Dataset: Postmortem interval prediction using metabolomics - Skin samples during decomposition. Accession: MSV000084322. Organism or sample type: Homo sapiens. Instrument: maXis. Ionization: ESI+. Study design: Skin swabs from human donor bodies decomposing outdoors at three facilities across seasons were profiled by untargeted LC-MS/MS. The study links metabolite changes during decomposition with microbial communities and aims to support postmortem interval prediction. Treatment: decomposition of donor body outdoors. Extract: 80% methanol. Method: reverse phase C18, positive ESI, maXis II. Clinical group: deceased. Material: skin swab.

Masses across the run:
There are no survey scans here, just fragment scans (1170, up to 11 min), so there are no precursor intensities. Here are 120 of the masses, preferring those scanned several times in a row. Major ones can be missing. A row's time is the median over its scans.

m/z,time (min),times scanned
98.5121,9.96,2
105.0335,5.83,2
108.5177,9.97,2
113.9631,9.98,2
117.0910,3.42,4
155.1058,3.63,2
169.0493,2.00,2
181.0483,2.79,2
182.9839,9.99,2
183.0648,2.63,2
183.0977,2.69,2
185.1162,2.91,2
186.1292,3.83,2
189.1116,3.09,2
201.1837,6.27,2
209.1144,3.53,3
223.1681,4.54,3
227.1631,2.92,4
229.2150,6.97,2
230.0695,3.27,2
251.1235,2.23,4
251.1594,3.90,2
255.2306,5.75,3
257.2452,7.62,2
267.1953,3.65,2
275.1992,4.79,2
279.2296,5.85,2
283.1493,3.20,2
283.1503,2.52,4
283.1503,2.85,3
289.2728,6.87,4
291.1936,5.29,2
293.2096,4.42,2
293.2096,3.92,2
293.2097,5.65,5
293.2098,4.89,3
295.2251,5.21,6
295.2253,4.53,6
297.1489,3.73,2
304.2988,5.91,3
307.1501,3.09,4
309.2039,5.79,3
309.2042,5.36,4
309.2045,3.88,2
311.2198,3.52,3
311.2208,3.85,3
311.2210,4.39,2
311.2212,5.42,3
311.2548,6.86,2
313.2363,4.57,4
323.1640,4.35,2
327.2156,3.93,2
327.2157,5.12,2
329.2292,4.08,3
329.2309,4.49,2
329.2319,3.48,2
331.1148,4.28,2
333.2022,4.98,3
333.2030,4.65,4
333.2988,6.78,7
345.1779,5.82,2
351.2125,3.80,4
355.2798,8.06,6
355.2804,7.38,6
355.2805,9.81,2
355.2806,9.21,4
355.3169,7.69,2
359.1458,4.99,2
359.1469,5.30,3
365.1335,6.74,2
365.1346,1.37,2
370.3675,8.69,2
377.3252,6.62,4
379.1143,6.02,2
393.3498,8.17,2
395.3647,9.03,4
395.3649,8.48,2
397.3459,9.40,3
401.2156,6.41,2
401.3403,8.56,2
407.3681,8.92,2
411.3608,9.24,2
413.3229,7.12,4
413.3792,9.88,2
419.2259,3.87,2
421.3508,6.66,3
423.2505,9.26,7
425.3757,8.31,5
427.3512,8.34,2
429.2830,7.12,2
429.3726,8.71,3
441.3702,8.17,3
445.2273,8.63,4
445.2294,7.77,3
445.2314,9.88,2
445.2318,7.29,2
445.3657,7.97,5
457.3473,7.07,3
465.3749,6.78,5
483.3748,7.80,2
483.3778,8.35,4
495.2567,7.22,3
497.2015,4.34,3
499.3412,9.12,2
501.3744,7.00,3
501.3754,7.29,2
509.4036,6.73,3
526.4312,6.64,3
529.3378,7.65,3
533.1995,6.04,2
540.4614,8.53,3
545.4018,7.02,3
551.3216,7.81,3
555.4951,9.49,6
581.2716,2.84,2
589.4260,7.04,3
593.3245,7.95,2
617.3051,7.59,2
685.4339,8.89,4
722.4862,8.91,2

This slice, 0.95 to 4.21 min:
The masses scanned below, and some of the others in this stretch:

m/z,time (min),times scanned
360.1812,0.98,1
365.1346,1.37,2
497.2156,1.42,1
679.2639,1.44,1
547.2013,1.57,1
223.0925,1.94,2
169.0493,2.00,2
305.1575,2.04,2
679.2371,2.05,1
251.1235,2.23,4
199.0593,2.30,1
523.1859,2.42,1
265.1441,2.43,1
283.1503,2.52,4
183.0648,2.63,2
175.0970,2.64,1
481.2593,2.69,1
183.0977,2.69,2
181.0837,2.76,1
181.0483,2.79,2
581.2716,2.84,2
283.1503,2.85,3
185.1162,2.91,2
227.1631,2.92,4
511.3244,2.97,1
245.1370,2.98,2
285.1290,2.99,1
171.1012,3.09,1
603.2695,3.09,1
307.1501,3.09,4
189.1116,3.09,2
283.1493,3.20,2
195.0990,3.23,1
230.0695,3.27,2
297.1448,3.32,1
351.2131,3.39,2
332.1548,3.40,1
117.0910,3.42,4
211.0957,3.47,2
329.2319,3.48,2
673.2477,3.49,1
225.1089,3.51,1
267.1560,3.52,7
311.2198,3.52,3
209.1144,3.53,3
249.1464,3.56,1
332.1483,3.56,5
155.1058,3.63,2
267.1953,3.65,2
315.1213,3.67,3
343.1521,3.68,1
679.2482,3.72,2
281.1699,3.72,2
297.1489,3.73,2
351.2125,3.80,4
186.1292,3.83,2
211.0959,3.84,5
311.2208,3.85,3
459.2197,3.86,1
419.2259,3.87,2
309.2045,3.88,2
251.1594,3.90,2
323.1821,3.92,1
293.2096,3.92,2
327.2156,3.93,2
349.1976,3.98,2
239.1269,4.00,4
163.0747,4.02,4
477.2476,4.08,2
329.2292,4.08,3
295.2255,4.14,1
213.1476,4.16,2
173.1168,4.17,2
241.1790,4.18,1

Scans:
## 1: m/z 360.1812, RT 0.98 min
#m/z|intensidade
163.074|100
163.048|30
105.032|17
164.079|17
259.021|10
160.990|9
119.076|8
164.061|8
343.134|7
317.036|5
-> Composition C20H26NO5+; not identified further. (p = 1.00). Class: Benzene and substituted derivatives.
Peaks:
  105.032 C7H5O+
  163.074 C10H11O2+

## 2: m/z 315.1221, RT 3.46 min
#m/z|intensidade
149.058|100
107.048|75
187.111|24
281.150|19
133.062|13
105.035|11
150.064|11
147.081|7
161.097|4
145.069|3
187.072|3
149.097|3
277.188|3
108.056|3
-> [M+H]+ of C18H18O5, probably Diethylene glycol dibenzoate, O=C(OCCOCCOC(=O)c1ccccc1)c1ccccc1. (p = 0.87). Class: Benzene and substituted derivatives.
Possible structures for C18H18O5 [M+H]+ (probability):
  Diethylene glycol dibenzoate, O=C(OCCOCCOC(=O)c1ccccc1)c1ccccc1, p=87%
  none of these, p=13%
Peaks:
  105.035 C7H5O+ benzoyl
  107.048 C7H7O+
  147.081 C10H11O+
  149.058 C9H9O2+
  187.111 C13H15O+

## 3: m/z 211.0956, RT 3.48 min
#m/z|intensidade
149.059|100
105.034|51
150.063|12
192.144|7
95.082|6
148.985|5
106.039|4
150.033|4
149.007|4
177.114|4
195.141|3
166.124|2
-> [M+H]+ of C11H14O4, probably 2-(2-Hydroxyethoxy)ethyl benzoate, O=C(OCCOCCO)c1ccccc1. (p = 0.76). Class: Benzene and substituted derivatives. A better scan would help confirm this.
Possible structures for C11H14O4 [M+H]+ (probability):
  2-(2-Hydroxyethoxy)ethyl benzoate, O=C(OCCOCCO)c1ccccc1, p=76%
  none of these, p=24%
Peaks:
  105.034 C7H5O+ benzoyl
  149.059 C9H9O2+ (loss of C2H6O2)

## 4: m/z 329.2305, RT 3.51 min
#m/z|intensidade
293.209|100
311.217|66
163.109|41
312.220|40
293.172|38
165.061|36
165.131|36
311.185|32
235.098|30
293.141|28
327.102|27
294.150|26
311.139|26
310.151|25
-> Best ion formula, uncertain: C18H33O5+. The call may need more than this one scan. Some main peaks are unassigned, so the spectrum may be mixed.

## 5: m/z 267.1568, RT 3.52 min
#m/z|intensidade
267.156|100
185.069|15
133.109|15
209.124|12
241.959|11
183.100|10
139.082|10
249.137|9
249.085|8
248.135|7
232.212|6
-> Best ion formula, uncertain: C15H23O4+. A better scan would help confirm this.

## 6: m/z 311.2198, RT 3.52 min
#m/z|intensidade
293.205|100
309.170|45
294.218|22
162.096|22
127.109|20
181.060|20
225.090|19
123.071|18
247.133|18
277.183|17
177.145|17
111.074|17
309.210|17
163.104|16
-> Best ion formula, uncertain: C18H31O4+. A better scan would help confirm this. Some main peaks are unassigned, so the spectrum may be mixed.

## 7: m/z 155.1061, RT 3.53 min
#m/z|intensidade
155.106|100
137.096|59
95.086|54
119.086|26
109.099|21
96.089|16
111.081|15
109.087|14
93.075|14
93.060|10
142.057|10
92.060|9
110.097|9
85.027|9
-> Likely formula C9H14O2 ([M+H]+, ion C9H15O2+). (p = 0.87).
Possible structures for C9H14O2 [M+H]+ (probability):
  Octahydrocoumarin, trans-(-)-, O=C1CCC2CCCCC2O1, p=21%
  5-pent-4-enyloxolan-2-one, C=CCCCC1CCC(=O)O1, p=5%
  none of these, p=74%
Peaks:
  85.027 C4H5O2+ (loss of C5H10)
  95.086 C7H11+ (loss of C2H4O2)
  111.081 C7H11O+ (loss of C2H4O)
  119.086 C9H11+ (loss of 2 H2O)
  137.096 C9H13O+ (loss of H2O)
  155.106 C9H15O2+ precursor

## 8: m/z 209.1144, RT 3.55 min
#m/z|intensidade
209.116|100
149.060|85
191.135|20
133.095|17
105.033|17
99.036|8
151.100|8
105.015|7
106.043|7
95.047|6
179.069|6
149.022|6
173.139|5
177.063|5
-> Likely formula C12H16O3 ([M+H]+, ion C12H17O3+). A better scan would help confirm this. (p = 0.90).
Possible structures for C12H16O3 [M+H]+ (probability):
  2-propoxyethyl benzoate, CCCOCCOC(=O)c1ccccc1, p=22%
  2-propan-2-yloxyethyl benzoate, CC(C)OCCOC(=O)c1ccccc1, p=6%
  none of these, p=72%
Peaks:
  95.047 C6H7O+
  105.033 C7H5O+
  149.060 C9H9O2+ (loss of C3H8O)
  179.069 C10H11O3+ (loss of C2H6)
  209.116 C12H17O3+ precursor

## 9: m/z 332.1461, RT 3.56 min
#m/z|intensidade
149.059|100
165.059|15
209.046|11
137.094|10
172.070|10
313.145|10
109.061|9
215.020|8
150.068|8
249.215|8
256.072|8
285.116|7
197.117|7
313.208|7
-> Composition C18H22NO5+; not identified further. A better scan would help confirm this. (p = 0.96).
Peaks:
  149.059 C9H9O2+
  197.117 C11H17O3+
  209.046 C10H9O5+

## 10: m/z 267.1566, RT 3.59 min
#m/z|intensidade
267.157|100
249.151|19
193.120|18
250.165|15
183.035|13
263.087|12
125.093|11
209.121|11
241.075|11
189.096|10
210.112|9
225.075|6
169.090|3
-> Composition C15H23O4+; not identified further. A better scan would help confirm this.

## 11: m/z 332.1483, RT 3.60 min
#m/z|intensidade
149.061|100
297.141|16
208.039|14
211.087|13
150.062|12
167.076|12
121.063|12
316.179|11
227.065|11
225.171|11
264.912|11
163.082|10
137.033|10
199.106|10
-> Best ion formula, uncertain: C18H22NO5+. (p = 0.84).
Peaks:
  121.063 C8H9O+
  149.061 C9H9O2+

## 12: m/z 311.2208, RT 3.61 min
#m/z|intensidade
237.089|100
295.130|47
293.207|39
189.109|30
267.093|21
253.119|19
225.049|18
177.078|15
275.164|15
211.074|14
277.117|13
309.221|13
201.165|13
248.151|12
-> Best ion formula, uncertain: C18H31O4+. A better scan would help confirm this. Some main peaks are unassigned, so the spectrum may be mixed.

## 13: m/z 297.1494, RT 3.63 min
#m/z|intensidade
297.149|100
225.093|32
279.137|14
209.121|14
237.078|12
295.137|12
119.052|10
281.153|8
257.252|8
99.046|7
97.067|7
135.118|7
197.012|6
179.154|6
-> Best ion formula, uncertain: C19H21O3+. A better scan would help confirm this.

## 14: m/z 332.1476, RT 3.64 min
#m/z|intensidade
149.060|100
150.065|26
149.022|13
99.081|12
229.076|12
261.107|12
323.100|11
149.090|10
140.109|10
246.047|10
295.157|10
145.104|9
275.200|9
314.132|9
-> Likely formula C18H18O5 ([M+NH4]+, ion C18H22NO5+). A better scan would help confirm this. (p = 0.71).
Possible structures for C18H18O5 [M+NH4]+ (probability):
  Diethylene glycol dibenzoate, O=C(OCCOCCOC(=O)c1ccccc1)c1ccccc1, p=32%
  none of these, p=68%
Peaks:
  99.081 C6H11O+
  149.022 C8H5O3+
  149.060 C9H9O2+

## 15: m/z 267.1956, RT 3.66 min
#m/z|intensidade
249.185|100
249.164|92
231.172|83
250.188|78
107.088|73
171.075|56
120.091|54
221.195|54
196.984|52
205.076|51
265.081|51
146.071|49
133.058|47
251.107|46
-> Best ion formula, uncertain: C16H27O3+.

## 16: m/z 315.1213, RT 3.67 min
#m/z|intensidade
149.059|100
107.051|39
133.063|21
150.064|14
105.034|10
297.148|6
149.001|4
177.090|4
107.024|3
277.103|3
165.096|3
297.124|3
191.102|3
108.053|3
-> [M+H]+ of C18H18O5, probably Diethylene glycol dibenzoate, O=C(OCCOCCOC(=O)c1ccccc1)c1ccccc1. (p = 0.86). Class: Benzene and substituted derivatives.
Possible structures for C18H18O5 [M+H]+ (probability):
  Diethylene glycol dibenzoate, O=C(OCCOCCOC(=O)c1ccccc1)c1ccccc1, p=86%
  none of these, p=14%
Peaks:
  105.034 C7H5O+ benzoyl
  107.051 C7H7O+
  133.063 C9H9O+
  149.059 C9H9O2+

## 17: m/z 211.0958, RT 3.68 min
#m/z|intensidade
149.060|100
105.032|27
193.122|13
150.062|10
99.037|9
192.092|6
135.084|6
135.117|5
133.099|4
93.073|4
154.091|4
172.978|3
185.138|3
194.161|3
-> [M+H]+ of C11H14O4, probably 2-(2-Hydroxyethoxy)ethyl benzoate, O=C(OCCOCCO)c1ccccc1. (p = 0.76). Class: Benzene and substituted derivatives. A better scan would help confirm this.
Possible structures for C11H14O4 [M+H]+ (probability):
  2-(2-Hydroxyethoxy)ethyl benzoate, O=C(OCCOCCO)c1ccccc1, p=76%
  none of these, p=24%
Peaks:
  149.060 C9H9O2+ (loss of C2H6O2)

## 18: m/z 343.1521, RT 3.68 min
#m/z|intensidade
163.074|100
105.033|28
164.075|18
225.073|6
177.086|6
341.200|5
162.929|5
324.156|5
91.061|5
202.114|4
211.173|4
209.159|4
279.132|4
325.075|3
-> [M+H]+ of C20H22O5; best candidate, uncertain: Di(propylene glycol) dibenzoate, CC(COCC(C)OC(=O)c1ccccc1)OC(=O)c1ccccc1. A better scan would help confirm this. (p = 0.58).
Possible structures for C20H22O5 [M+H]+ (probability):
  Di(propylene glycol) dibenzoate, CC(COCC(C)OC(=O)c1ccccc1)OC(=O)c1ccccc1, p=58%
  2-(2-benzoyloxypropoxy)propyl benzoate, CC(COC(=O)c1ccccc1)OCC(C)OC(=O)c1ccccc1, p=8%
  3-(3-benzoyloxypropoxy)propyl benzoate, O=C(OCCCOCCCOC(=O)c1ccccc1)c1ccccc1, p=5%
  none of these, p=29%
Peaks:
  105.033 C7H5O+
  163.074 C10H11O2+

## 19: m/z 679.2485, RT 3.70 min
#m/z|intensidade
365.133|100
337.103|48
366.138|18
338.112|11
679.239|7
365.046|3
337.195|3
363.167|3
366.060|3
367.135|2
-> Best ion formula, uncertain: C35H35N8O5S+. A better scan would help confirm this. (p = 0.63).
Possible structures for C35H34N8O5S [M+H]+ (probability):
  [C-]#[N+]C(=Cc1cc2c(s1)-c1ccc(N(C)CCOC(=O)NCc3ccc(COc4nc(N)nc5nc[nH]c45)cc3)cc1C2(C)C)C(=O)OC, p=16%
  COC(=O)C(C#N)=Cc1cc2c(s1)-c1ccc(N(C)CCOC(=O)NCc3ccc(COc4nc(N)nc5nc[nH]c45)cc3)cc1C2(C)C, p=9%
  none of these, p=75%

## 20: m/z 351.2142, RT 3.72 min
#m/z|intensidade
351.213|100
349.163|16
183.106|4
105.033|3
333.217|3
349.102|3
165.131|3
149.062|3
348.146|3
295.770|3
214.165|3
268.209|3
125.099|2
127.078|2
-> Best ion formula, uncertain: C18H32NaO5+. A better scan would help confirm this.

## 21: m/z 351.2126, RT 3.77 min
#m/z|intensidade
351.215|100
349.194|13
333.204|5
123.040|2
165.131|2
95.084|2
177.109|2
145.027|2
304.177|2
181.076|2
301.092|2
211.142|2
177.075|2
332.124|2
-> Best ion formula, uncertain: C18H32NaO5+. A better scan would help confirm this.

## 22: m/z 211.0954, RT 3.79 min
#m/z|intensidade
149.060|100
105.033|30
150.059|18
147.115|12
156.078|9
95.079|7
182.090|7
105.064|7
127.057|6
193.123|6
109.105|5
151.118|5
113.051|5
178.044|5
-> [M+H]+ of C11H14O4, probably 2-(2-Hydroxyethoxy)ethyl benzoate, O=C(OCCOCCO)c1ccccc1. (p = 0.71). Class: Benzene and substituted derivatives. A better scan would help confirm this.
Possible structures for C11H14O4 [M+H]+ (probability):
  2-(2-Hydroxyethoxy)ethyl benzoate, O=C(OCCOCCO)c1ccccc1, p=71%
  none of these, p=29%
Peaks:
  105.033 C7H5O+ benzoyl
  149.060 C9H9O2+ (loss of C2H6O2)

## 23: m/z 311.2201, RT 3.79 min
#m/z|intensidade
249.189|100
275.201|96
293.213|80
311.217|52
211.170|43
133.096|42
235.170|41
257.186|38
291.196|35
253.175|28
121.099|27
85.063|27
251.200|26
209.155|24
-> Precursor loses H2O to 293.213, 2 H2O to 275.201, C2H4O2 to 251.200. Fragments with one fitting formula: 133.096 C5H13N2O2+.

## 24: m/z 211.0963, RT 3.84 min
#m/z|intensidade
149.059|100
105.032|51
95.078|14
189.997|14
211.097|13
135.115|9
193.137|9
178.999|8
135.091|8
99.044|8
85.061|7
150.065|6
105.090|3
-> [M+H]+ of C11H14O4, probably 2-(2-Hydroxyethoxy)ethyl benzoate, O=C(OCCOCCO)c1ccccc1. (p = 0.72). Class: Benzene and substituted derivatives.
Possible structures for C11H14O4 [M+H]+ (probability):
  2-(2-Hydroxyethoxy)ethyl benzoate, O=C(OCCOCCO)c1ccccc1, p=72%
  none of these, p=28%
Peaks:
  99.044 C5H7O2+
  105.032 C7H5O+ benzoyl
  149.059 C9H9O2+ (loss of C2H6O2)
  211.097 C11H15O4+ precursor

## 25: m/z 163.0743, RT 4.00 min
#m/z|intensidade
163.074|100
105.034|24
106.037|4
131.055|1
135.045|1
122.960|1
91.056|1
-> Composition C10H11O2+; not identified further. May be an in-source fragment. (p = 1.00).
Peaks:
  105.034 C7H5O+ (loss of C3H6O)
  163.074 C10H11O2+ precursor

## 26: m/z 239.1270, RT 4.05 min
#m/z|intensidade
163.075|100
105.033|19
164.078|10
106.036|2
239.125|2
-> Likely formula C13H18O4 ([M+H]+, ion C13H19O4+). (p = 1.00). Class: Benzene and substituted derivatives.
Peaks:
  105.033 C7H5O+
  163.075 C10H11O2+ (loss of C3H8O2)
  239.125 C13H19O4+ precursor

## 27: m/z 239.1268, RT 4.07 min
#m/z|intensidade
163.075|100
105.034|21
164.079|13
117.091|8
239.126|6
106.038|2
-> Likely formula C13H18O4 ([M+H]+, ion C13H19O4+). (p = 1.00). Class: Benzene and substituted derivatives.
Peaks:
  105.034 C7H5O+
  117.091 C6H13O2+
  163.075 C10H11O2+ (loss of C3H8O2)
  239.126 C13H19O4+ precursor

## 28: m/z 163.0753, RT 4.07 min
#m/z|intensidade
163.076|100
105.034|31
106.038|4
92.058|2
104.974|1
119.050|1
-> Composition C10H11O2+; not identified further. May be an in-source fragment. (p = 0.93).
Peaks:
  105.034 C7H5O+ (loss of C3H6O)
  163.076 C10H11O2+ precursor

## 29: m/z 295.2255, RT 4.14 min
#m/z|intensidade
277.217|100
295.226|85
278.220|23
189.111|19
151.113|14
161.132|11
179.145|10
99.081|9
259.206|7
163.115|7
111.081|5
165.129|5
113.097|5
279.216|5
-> Likely formula C18H30O3 ([M+H]+, ion C18H31O3+). (p = 0.91).
Peaks:
  99.081 C6H11O+
  111.081 C7H11O+
  113.097 C7H13O+
  151.113 C10H15O+
  161.132 C12H17+
  165.129 C11H17O+
  259.206 C18H27O+ (loss of 2 H2O)
  277.217 C18H29O2+ (loss of H2O)
  295.226 C18H31O3+ precursor

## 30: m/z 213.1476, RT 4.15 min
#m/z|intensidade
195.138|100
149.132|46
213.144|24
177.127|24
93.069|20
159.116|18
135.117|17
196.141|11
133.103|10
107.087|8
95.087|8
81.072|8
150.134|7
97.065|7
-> Likely formula C12H20O3 ([M+H]+, ion C12H21O3+). (p = 0.82).
Possible structures (probability):
  Dodecanedioic acid, O=C(O)CCCCCCCCCCC(=O)O as [M+H-H2O]+, p=17%
  oxacyclotridecane-2,9-dione, O=C1CCCCCCC(=O)OCCCC1 as [M+H]+, p=5%
  none of these, p=78%
Peaks:
  81.072 C6H9+
  93.069 C7H9+
  95.087 C7H11+
  97.065 C6H9O+
  107.087 C8H11+
  135.117 C10H15+ (loss of C2H6O3)
  149.132 C11H17+ (loss of CH2O2 + H2O)
  159.116 C12H15+ (loss of 3 H2O)
  177.127 C12H17O+ (loss of 2 H2O)
  195.138 C12H19O2+ (loss of H2O)

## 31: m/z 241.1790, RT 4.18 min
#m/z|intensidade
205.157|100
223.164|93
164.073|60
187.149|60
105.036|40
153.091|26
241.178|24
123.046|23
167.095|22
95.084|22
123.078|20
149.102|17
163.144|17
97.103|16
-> Best ion formula, uncertain: C14H25O3+. Some main peaks are unassigned, so the spectrum may be mixed.

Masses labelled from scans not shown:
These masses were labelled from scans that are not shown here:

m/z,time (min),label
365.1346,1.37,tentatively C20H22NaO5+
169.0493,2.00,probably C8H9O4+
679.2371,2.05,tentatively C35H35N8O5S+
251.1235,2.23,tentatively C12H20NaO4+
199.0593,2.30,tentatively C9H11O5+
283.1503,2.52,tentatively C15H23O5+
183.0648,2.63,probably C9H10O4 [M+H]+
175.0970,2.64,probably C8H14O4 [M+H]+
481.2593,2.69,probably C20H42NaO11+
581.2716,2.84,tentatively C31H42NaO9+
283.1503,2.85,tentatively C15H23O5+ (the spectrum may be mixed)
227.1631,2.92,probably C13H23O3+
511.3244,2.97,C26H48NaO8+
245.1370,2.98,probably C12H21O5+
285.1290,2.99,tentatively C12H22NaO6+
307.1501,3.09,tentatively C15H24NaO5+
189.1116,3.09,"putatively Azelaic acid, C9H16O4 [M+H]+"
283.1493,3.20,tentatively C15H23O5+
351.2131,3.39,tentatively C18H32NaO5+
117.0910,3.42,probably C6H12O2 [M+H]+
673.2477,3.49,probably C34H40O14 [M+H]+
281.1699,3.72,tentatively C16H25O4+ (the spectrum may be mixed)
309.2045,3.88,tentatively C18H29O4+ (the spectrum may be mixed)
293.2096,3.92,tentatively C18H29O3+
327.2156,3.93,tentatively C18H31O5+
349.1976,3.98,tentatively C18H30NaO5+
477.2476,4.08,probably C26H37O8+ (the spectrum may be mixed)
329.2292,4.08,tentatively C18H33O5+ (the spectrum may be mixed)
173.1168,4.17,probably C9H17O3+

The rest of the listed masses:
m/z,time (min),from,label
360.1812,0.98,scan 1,C20H26NO5+
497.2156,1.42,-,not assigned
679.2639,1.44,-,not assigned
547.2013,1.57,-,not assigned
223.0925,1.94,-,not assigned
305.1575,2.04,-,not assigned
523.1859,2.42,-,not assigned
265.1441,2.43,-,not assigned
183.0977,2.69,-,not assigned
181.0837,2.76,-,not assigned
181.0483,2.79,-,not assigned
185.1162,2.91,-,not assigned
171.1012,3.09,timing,probably [M+H-H2O]+ of the molecule that gives 189.1116 (putatively Azelaic acid)
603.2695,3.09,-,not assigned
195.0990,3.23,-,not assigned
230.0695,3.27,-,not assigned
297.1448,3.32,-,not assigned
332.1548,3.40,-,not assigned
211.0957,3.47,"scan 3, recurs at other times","likely 2-(2-Hydroxyethoxy)ethyl benzoate, C11H14O4 [M+H]+, usually a lab contaminant (perhaps background, or a peak's tail)"
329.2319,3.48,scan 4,tentatively C18H33O5+ (the spectrum may be mixed)
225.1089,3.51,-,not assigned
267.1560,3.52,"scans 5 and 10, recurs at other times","tentatively C15H23O4+ (perhaps background, or a peak's tail)"
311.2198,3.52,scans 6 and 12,tentatively C18H31O4+ (the spectrum may be mixed)
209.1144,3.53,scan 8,probably C12H16O3 [M+H]+
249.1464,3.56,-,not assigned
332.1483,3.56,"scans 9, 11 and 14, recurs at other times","probably C18H18O5 [M+NH4]+ (perhaps background, or a peak's tail)"
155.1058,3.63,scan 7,probably C9H14O2 [M+H]+
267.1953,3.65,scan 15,tentatively C16H27O3+
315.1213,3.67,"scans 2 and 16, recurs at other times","likely Diethylene glycol dibenzoate, C18H18O5 [M+H]+, usually a lab contaminant (perhaps background, or a peak's tail)"
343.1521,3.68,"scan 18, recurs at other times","tentatively Di(propylene glycol) dibenzoate, C20H22O5 [M+H]+, usually a lab contaminant (perhaps background, or a peak's tail)"
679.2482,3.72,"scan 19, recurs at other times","tentatively C35H35N8O5S+ (perhaps background, or a peak's tail)"
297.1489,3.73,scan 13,tentatively C19H21O3+
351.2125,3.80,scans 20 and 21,tentatively C18H32NaO5+
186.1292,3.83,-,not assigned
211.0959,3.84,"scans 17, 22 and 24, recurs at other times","likely 2-(2-Hydroxyethoxy)ethyl benzoate, C11H14O4 [M+H]+, usually a lab contaminant (perhaps background, or a peak's tail)"
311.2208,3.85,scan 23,not assigned
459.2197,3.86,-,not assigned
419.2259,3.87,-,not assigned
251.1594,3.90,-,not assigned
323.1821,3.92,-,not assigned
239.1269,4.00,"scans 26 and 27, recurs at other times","probably C13H18O4 [M+H]+ (perhaps background, or a peak's tail)"
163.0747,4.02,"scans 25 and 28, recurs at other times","C10H11O2+ (perhaps background, or a peak's tail)"
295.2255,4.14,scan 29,probably C18H30O3 [M+H]+
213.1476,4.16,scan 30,probably C12H20O3 [M+H]+
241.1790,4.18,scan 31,tentatively C14H25O3+ (the spectrum may be mixed)

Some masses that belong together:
- At 3.09 min, 2 masses probably come from one molecule, putatively Azelaic acid (C9H16O4): 189.1116 [M+H]+ and 171.1012 [M+H-H2O]+.